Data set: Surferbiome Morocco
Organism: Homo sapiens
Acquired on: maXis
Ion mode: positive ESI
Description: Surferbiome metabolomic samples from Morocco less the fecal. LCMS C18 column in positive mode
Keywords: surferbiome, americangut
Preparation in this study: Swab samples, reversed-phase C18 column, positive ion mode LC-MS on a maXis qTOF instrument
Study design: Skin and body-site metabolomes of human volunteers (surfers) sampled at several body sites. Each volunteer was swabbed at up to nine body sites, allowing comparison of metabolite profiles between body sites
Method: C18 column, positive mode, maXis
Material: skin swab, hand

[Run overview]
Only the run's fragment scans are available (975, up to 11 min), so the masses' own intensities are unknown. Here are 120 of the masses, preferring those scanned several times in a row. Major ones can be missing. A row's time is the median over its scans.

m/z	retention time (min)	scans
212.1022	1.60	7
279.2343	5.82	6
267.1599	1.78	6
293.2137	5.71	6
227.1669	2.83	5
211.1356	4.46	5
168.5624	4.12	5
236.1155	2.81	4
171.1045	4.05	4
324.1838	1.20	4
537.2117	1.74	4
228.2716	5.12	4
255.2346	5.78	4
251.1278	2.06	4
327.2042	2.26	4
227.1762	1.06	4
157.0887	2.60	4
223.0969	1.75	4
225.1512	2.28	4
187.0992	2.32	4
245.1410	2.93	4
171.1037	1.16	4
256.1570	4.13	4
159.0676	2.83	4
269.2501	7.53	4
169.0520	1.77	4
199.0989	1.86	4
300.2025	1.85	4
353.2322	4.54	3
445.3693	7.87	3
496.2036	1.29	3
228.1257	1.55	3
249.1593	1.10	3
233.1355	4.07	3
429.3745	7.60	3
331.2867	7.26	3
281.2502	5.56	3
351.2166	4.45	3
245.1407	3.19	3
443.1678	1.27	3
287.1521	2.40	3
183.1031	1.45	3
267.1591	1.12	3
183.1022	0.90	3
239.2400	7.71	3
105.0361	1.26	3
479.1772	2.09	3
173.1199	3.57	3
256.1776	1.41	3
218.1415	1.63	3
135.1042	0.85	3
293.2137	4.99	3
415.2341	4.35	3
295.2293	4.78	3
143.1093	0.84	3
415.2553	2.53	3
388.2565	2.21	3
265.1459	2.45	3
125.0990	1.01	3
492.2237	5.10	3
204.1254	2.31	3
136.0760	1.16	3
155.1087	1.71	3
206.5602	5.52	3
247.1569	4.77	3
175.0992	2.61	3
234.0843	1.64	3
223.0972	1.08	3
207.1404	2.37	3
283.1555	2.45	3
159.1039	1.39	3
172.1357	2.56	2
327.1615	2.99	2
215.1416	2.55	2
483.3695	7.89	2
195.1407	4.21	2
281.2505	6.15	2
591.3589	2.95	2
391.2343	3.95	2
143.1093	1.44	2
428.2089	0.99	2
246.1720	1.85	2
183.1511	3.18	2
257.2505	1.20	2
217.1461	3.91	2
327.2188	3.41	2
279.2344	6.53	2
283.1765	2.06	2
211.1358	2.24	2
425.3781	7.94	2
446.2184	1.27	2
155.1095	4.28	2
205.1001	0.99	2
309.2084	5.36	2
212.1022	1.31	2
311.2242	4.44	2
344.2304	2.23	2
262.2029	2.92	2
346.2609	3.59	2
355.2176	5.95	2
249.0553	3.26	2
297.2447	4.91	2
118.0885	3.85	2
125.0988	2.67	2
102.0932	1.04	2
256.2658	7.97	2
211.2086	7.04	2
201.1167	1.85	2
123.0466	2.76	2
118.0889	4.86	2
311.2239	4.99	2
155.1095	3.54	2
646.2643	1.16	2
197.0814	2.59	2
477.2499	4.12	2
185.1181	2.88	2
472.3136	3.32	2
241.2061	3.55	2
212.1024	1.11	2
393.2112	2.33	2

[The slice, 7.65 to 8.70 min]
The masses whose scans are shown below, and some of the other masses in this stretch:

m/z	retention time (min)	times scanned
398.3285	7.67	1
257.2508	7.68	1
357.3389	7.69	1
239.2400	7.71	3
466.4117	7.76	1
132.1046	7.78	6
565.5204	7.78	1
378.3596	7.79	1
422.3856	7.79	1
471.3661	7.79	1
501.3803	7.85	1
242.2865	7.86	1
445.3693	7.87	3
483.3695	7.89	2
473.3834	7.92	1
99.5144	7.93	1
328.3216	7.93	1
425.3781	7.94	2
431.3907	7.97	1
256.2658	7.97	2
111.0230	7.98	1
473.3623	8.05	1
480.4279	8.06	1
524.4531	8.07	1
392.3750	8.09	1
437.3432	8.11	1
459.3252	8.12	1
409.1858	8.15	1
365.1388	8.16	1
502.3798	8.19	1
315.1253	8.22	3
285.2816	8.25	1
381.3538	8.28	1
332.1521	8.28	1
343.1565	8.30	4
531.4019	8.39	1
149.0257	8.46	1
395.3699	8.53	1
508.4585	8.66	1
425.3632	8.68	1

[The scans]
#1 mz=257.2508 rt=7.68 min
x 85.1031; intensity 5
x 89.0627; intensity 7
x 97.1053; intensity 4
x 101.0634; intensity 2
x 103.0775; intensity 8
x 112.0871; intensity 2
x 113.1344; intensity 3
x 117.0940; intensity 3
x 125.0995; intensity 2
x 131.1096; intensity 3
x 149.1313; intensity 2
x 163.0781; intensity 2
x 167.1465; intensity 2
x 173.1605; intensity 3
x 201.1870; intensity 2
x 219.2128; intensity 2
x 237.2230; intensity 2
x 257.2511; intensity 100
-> Assigned ions: 201.1870 C12H25O2+, 113.1344 C8H17+, 103.0775 C5H11O2+, 85.1031 C6H13+. Tentative composition C16H33O2+.

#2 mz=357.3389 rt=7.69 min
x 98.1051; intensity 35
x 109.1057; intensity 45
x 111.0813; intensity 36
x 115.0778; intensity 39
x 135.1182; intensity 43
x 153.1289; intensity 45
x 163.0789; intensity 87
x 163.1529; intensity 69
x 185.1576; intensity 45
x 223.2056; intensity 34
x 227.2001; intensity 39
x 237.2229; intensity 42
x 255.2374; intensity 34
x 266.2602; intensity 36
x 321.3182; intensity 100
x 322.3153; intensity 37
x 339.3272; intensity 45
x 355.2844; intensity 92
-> Tentative composition C22H45O3+. Much of the strong signal is not assigned to this ion.

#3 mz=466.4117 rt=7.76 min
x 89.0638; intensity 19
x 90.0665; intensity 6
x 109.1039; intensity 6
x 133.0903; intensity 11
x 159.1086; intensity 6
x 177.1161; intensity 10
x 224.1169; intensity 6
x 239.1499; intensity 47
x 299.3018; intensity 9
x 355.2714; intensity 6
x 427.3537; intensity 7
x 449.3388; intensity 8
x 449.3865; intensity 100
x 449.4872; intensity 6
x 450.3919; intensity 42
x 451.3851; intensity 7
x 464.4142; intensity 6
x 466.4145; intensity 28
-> C25H56NO6+; most likely C25H52O6 as [M+NH4]+. No structure assigned. This scan alone may not settle the call.
Candidates for C25H52O6 [M+NH4]+, with the chance of each: CCCCCCCCCCCCCCCOCCOCCOCCOCCOCCO 0.30 | CC(C)CCCC(C)CCCC(C)CCOCCOCCOCCOCCOCCO 0.03 | something else 0.67

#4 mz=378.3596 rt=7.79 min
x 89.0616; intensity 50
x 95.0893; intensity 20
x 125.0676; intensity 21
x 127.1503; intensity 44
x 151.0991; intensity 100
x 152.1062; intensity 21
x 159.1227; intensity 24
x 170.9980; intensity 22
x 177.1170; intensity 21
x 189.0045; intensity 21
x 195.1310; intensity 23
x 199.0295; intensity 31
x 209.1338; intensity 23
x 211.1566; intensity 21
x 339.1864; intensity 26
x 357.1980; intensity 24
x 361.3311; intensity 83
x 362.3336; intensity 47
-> Ion formula C21H48NO4+; adduct and structure open. This scan alone may not settle the call. Much of the strong signal is not assigned to this ion.

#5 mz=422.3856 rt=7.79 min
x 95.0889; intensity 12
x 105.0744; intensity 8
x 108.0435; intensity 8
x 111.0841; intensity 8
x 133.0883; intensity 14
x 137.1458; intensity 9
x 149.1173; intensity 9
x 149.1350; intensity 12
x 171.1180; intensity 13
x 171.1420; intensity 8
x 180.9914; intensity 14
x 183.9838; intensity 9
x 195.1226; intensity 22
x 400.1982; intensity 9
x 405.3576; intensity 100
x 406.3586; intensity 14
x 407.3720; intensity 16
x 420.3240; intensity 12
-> [M+NH4]+ of C23H48O5; a weak lead is 2-[2-[2-(2-pentadecoxyethoxy)ethoxy]ethoxy]ethanol, CCCCCCCCCCCCCCCOCCOCCOCCOCCO or something close to it. This scan alone may not settle the call.

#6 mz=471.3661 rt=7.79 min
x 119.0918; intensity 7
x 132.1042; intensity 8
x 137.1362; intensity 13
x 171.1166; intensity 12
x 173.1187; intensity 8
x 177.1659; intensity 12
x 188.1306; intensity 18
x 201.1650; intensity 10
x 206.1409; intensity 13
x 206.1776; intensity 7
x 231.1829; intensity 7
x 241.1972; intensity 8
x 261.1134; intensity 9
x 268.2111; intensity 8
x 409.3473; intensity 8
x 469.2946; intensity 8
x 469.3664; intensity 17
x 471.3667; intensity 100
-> Appears at about the same time as scan 3, and the two masses fit one molecule, C25H52O6, as [M+NH4]+ there and [M+Na]+ here. The ion is then C25H52NaO6+.

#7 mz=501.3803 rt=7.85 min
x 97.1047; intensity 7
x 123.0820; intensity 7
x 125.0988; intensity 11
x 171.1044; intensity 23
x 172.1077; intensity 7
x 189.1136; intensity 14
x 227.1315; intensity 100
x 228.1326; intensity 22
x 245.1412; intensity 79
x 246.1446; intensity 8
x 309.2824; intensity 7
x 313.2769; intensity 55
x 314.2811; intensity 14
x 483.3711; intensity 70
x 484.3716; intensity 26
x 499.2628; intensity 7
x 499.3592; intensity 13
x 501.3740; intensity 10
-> Assigned ions: 483.3711 C28H51O6+, 313.2769 C19H37O3+, 245.1412 C12H21O5+, 227.1315 C12H19O4+, 189.1136 C9H17O4+, 171.1044 C9H15O3+. Tentative composition C28H53O7+.

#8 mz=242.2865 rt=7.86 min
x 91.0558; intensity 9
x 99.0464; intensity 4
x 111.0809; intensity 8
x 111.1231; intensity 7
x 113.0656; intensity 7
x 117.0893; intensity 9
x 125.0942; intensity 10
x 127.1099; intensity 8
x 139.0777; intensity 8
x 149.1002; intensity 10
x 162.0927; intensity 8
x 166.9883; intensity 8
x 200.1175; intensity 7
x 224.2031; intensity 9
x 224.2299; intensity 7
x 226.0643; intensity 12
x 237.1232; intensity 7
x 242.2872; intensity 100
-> Tentative composition C16H36N+. This scan alone may not settle the call.

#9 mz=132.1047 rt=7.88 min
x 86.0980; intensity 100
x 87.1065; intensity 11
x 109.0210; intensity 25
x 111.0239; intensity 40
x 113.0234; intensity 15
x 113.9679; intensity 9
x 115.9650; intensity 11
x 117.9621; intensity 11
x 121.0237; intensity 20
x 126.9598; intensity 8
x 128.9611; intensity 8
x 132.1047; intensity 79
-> Neutral losses: CH2O2 to 86.0980. Small ions: 86.0980 C5H12N+.

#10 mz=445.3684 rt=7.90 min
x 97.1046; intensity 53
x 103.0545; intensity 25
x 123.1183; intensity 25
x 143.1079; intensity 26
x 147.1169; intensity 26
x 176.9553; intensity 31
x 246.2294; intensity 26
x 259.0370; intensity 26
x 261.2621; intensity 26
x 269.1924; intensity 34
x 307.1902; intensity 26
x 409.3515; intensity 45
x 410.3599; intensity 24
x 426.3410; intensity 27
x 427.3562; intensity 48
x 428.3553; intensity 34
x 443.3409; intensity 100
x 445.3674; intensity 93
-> Tentative composition C29H49O3+. This scan alone may not settle the call.

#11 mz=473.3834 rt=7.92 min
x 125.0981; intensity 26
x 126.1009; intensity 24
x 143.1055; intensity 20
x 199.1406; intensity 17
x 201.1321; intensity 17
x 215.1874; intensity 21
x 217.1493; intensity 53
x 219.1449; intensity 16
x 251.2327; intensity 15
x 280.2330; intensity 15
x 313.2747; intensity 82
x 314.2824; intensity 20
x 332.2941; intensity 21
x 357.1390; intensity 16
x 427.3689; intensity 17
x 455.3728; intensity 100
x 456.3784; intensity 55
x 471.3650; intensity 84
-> Ion formula C27H53O6+; adduct and structure open. This scan alone may not settle the call.

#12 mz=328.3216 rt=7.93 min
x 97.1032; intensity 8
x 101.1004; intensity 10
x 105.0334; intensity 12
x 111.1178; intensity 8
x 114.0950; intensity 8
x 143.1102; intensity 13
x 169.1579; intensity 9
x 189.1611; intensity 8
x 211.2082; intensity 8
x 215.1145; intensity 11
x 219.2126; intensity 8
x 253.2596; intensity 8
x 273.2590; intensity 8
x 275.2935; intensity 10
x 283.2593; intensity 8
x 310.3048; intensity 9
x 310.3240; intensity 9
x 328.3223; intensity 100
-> Tentative composition C20H42NO2+. This scan alone may not settle the call.

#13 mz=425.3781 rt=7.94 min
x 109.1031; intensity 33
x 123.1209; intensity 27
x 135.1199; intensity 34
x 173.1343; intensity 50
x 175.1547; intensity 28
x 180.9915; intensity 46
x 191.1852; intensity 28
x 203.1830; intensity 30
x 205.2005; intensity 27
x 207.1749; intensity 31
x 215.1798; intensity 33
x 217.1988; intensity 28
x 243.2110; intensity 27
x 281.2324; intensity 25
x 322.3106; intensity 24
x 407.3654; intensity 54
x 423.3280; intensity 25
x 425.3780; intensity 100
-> Tentative composition C30H49O+.

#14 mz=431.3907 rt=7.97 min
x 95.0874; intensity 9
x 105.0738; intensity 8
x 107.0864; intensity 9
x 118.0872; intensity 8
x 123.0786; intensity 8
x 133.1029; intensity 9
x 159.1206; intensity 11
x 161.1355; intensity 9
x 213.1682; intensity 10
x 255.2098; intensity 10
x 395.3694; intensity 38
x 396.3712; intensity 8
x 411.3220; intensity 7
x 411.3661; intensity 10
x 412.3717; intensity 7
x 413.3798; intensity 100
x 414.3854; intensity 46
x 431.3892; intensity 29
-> Tentative composition C29H51O2+.

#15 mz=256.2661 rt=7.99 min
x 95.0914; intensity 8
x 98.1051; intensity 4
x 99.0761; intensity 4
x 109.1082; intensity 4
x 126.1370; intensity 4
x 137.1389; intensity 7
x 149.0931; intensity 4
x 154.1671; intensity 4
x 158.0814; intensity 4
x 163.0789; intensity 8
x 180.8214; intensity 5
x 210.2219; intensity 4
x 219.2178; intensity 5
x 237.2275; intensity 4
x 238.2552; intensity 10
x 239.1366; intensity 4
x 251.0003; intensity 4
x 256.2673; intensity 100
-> Neutral losses: H2O to 238.2552.

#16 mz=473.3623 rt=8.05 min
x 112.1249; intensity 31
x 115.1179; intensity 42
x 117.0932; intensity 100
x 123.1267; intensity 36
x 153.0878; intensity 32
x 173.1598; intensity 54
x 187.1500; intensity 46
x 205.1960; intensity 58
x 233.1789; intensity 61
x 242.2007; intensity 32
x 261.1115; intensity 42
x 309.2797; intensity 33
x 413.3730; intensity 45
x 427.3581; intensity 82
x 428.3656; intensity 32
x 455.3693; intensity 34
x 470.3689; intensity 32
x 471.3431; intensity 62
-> Ion formula C30H49O4+; adduct and structure open. This scan alone may not settle the call.

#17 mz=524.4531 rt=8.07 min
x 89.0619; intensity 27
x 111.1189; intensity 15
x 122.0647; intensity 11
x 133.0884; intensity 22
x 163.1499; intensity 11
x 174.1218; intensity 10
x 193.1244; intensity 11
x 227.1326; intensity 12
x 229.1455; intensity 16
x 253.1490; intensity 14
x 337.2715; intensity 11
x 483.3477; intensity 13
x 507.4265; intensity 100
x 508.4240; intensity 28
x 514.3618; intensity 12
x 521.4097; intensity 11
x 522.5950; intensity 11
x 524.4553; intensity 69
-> Neutral losses: NH3 to 507.4265. Small ions: 163.1499 C12H19+, 111.1189 C8H15+, 89.0619 C4H9O2+.

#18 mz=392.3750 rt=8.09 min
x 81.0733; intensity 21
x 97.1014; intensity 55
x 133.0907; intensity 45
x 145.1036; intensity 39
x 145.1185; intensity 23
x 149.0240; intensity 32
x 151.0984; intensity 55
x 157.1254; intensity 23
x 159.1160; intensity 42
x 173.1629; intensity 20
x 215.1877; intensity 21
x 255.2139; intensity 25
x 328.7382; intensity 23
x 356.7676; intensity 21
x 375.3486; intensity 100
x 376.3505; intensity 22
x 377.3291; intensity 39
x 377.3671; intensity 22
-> Tentative composition C22H50NO4+. The call may need more than this one scan.

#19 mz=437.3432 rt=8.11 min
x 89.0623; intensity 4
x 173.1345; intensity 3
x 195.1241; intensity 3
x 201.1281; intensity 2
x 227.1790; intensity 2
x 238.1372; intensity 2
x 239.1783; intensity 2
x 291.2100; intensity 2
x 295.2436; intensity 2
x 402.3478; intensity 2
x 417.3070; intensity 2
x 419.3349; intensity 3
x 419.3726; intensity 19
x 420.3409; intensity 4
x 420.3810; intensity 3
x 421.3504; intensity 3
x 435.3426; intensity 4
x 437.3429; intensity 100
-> Tentative composition C30H45O2+. Another ion of the same compound would help confirm this.

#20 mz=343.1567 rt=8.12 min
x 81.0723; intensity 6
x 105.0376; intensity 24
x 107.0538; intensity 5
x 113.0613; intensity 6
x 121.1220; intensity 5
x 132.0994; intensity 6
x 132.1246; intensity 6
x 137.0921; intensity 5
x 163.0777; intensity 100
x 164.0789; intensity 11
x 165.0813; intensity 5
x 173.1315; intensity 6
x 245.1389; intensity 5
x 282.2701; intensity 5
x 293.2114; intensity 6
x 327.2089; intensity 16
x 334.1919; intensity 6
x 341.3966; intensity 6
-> Fragment formulas: 163.0777 C10H11O2+, 113.0613 C6H9O2+. [M+H]+ of C20H22O5; best candidate, uncertain: Di(propylene glycol) dibenzoate, CC(COCC(C)OC(=O)c1ccccc1)OC(=O)c1ccccc1.
Candidates for C20H22O5 [M+H]+, with the chance of each: Di(propylene glycol) dibenzoate, CC(COCC(C)OC(=O)c1ccccc1)OC(=O)c1ccccc1 0.63 | 2-(2-benzoyloxypropoxy)propyl benzoate, CC(COC(=O)c1ccccc1)OCC(C)OC(=O)c1ccccc1 0.09 | 3-(3-benzoyloxypropoxy)propyl benzoate, O=C(OCCCOCCCOC(=O)c1ccccc1)c1ccccc1 0.06 | something else 0.22

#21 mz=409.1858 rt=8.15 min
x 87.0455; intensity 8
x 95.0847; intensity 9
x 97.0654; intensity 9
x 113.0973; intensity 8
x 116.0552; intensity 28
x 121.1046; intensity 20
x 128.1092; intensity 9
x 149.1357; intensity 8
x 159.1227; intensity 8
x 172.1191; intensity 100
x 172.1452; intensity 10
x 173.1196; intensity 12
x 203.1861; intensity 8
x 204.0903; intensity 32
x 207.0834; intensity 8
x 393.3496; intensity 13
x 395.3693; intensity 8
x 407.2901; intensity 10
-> Small ions: 87.0455 C4H7O2+.

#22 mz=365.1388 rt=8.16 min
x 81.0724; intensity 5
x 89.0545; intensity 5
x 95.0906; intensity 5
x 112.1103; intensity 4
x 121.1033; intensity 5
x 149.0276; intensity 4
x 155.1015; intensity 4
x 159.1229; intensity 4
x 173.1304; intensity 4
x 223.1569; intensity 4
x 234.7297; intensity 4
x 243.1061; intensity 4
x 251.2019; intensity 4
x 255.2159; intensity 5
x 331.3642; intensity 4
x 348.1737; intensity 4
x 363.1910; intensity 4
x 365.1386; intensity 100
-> Ion formula C20H22NaO5+; adduct and structure open. Another ion of the same compound would help confirm this.

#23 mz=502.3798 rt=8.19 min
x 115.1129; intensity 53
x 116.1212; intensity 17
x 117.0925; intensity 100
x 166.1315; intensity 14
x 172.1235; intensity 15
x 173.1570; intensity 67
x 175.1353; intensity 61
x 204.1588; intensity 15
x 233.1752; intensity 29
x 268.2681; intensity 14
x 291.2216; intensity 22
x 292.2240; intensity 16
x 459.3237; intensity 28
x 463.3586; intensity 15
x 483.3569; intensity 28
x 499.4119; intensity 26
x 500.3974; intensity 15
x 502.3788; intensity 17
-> Not annotated.

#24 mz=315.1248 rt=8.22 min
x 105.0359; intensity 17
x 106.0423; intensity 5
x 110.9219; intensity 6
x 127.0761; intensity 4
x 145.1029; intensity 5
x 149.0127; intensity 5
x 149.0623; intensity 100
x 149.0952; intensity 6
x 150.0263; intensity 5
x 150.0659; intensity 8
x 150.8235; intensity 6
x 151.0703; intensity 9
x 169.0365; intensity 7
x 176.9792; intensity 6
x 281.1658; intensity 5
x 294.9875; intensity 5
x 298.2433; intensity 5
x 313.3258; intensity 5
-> [M+H]+ of C18H18O5; best candidate, uncertain: Diethylene glycol dibenzoate, O=C(OCCOCCOC(=O)c1ccccc1)c1ccccc1.
Candidates for C18H18O5 [M+H]+, with the chance of each: Diethylene glycol dibenzoate, O=C(OCCOCCOC(=O)c1ccccc1)c1ccccc1 0.54 | something else 0.46

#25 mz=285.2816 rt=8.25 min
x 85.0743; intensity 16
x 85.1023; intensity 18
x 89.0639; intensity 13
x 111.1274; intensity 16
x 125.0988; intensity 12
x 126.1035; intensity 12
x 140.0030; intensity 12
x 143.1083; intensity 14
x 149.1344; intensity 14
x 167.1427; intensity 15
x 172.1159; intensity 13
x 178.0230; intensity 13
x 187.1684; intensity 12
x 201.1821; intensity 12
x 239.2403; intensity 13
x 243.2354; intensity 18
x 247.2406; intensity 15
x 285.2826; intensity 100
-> Assigned product ions: 243.2354 C15H31O2+, 239.2403 C16H31O+, 149.1344 C11H17+, 143.1083 C8H15O2+, 125.0988 C8H13O+, 85.1023 C6H13+. Tentative composition C18H37O2+.

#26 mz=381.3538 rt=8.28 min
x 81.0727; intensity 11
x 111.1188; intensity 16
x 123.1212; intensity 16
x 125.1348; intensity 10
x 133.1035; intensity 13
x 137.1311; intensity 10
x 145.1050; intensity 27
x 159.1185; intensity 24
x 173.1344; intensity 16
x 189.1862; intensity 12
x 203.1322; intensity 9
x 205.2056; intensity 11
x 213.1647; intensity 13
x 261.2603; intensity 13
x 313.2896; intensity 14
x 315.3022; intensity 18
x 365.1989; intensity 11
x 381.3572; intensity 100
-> Tentative composition C28H45+. This scan alone may not settle the call.

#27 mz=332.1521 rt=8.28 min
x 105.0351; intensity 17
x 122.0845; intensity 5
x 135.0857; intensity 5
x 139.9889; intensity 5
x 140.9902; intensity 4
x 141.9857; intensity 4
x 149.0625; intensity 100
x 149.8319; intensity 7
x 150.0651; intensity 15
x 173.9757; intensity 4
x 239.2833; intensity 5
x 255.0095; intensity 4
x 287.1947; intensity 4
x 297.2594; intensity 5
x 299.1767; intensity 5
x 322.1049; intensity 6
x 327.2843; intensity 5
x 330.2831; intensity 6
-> Fragment formulas: 149.0625 C9H9O2+, 105.0351 C7H5O+. Tentative composition C18H22NO5+.

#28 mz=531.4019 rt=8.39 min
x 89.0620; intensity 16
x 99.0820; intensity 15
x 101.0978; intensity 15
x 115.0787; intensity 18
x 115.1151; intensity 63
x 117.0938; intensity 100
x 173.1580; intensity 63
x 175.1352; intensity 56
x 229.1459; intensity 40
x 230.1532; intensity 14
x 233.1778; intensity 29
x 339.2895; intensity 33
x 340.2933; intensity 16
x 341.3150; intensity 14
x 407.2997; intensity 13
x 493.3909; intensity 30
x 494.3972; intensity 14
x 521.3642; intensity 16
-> Small ions: 89.0620 C4H9O2+.

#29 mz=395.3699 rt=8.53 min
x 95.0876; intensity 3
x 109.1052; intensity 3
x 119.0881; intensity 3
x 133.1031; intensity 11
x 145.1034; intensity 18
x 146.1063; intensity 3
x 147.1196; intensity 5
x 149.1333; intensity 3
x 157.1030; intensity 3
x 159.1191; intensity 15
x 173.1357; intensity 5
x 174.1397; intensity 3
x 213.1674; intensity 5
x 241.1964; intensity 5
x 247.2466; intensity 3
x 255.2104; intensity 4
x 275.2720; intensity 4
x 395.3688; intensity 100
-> Assigned ions: 159.1191 C12H15+, 145.1034 C11H13+, 133.1031 C10H13+. Tentative composition C29H47+. Class: Steroids and steroid derivatives.
Candidates, with the chance of each: Ikshusterol, CCC(CCC(C)C1CCC2C3C(O)C=C4CC(O)CCC4(C)C3CCC12C)C(C)C as [M+H-2H2O]+ 0.19 | Stigmast-4-ene-3,6-diol, CCC(CCC(C)C1CCC2C3CC(O)C4=CC(O)CCC4(C)C3CCC12C)C(C)C as [M+H-2H2O]+ 0.04 | CCC(CCC(C)C1CCC2C3C=CC4=CC=CCC4(C)C3CCC12C)C(C)C as [M+H]+ 0.04 | something else 0.73

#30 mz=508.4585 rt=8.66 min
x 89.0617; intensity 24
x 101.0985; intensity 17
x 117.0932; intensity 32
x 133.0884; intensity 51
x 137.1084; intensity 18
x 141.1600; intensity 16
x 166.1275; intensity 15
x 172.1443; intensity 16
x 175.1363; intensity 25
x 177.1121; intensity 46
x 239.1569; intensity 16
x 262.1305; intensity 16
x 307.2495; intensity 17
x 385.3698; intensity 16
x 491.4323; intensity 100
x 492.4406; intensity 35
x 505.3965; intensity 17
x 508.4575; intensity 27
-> Neutral losses: NH3 to 491.4323. Small ions: 172.1443 C8H18N3O+, 101.0985 C6H13O+, 89.0617 C4H9O2+.

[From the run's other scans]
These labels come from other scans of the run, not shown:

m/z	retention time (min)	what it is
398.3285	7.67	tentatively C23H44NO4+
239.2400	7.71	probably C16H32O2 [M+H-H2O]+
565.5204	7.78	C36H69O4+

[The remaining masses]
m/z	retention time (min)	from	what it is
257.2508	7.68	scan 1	tentatively C16H33O2+
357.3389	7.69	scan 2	tentatively C22H45O3+ (the spectrum may be mixed)
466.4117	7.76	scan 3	probably C25H52O6 [M+NH4]+
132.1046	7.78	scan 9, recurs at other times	not assigned (perhaps background, or a peak's tail)
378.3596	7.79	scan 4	probably C21H48NO4+ (the spectrum may be mixed)
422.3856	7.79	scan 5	tentatively 2-[2-[2-(2-pentadecoxyethoxy)ethoxy]ethoxy]ethanol or an isomer, C23H48O5 [M+NH4]+, usually a lab contaminant
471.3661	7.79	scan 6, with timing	probably [M+Na]+ of the molecule that gives 466.4117 (C25H52O6)
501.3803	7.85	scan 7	tentatively C28H53O7+
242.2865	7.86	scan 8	tentatively C16H36N+
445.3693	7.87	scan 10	tentatively C29H49O3+
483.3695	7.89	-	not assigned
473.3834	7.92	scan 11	probably C27H53O6+
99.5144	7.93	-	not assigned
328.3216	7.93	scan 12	tentatively C20H42NO2+
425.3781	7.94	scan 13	tentatively C30H49O+
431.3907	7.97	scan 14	tentatively C29H51O2+
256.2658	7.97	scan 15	not assigned
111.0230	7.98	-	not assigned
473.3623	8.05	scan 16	probably C30H49O4+
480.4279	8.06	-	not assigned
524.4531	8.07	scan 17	not assigned
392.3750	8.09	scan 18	tentatively C22H50NO4+
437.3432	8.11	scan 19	tentatively C30H45O2+
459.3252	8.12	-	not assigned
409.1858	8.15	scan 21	not assigned
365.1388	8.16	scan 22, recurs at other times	probably C20H22NaO5+ (perhaps background, or a peak's tail)
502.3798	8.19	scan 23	not assigned
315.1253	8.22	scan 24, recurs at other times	tentatively Diethylene glycol dibenzoate, C18H18O5 [M+H]+, usually a lab contaminant (perhaps background, or a peak's tail)
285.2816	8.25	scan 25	tentatively C18H37O2+
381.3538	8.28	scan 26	tentatively C28H45+
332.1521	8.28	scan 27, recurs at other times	tentatively C18H22NO5+ (perhaps background, or a peak's tail)
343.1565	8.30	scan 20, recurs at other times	tentatively Di(propylene glycol) dibenzoate, C20H22O5 [M+H]+, usually a lab contaminant (perhaps background, or a peak's tail)
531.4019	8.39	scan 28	not assigned
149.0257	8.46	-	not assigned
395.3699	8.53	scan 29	tentatively C29H47+
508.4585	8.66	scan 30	not assigned
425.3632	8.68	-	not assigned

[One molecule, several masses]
- At 7.76 min, 2 masses probably come from one molecule, C25H52O6: 466.4117 [M+NH4]+ and 471.3661 [M+Na]+.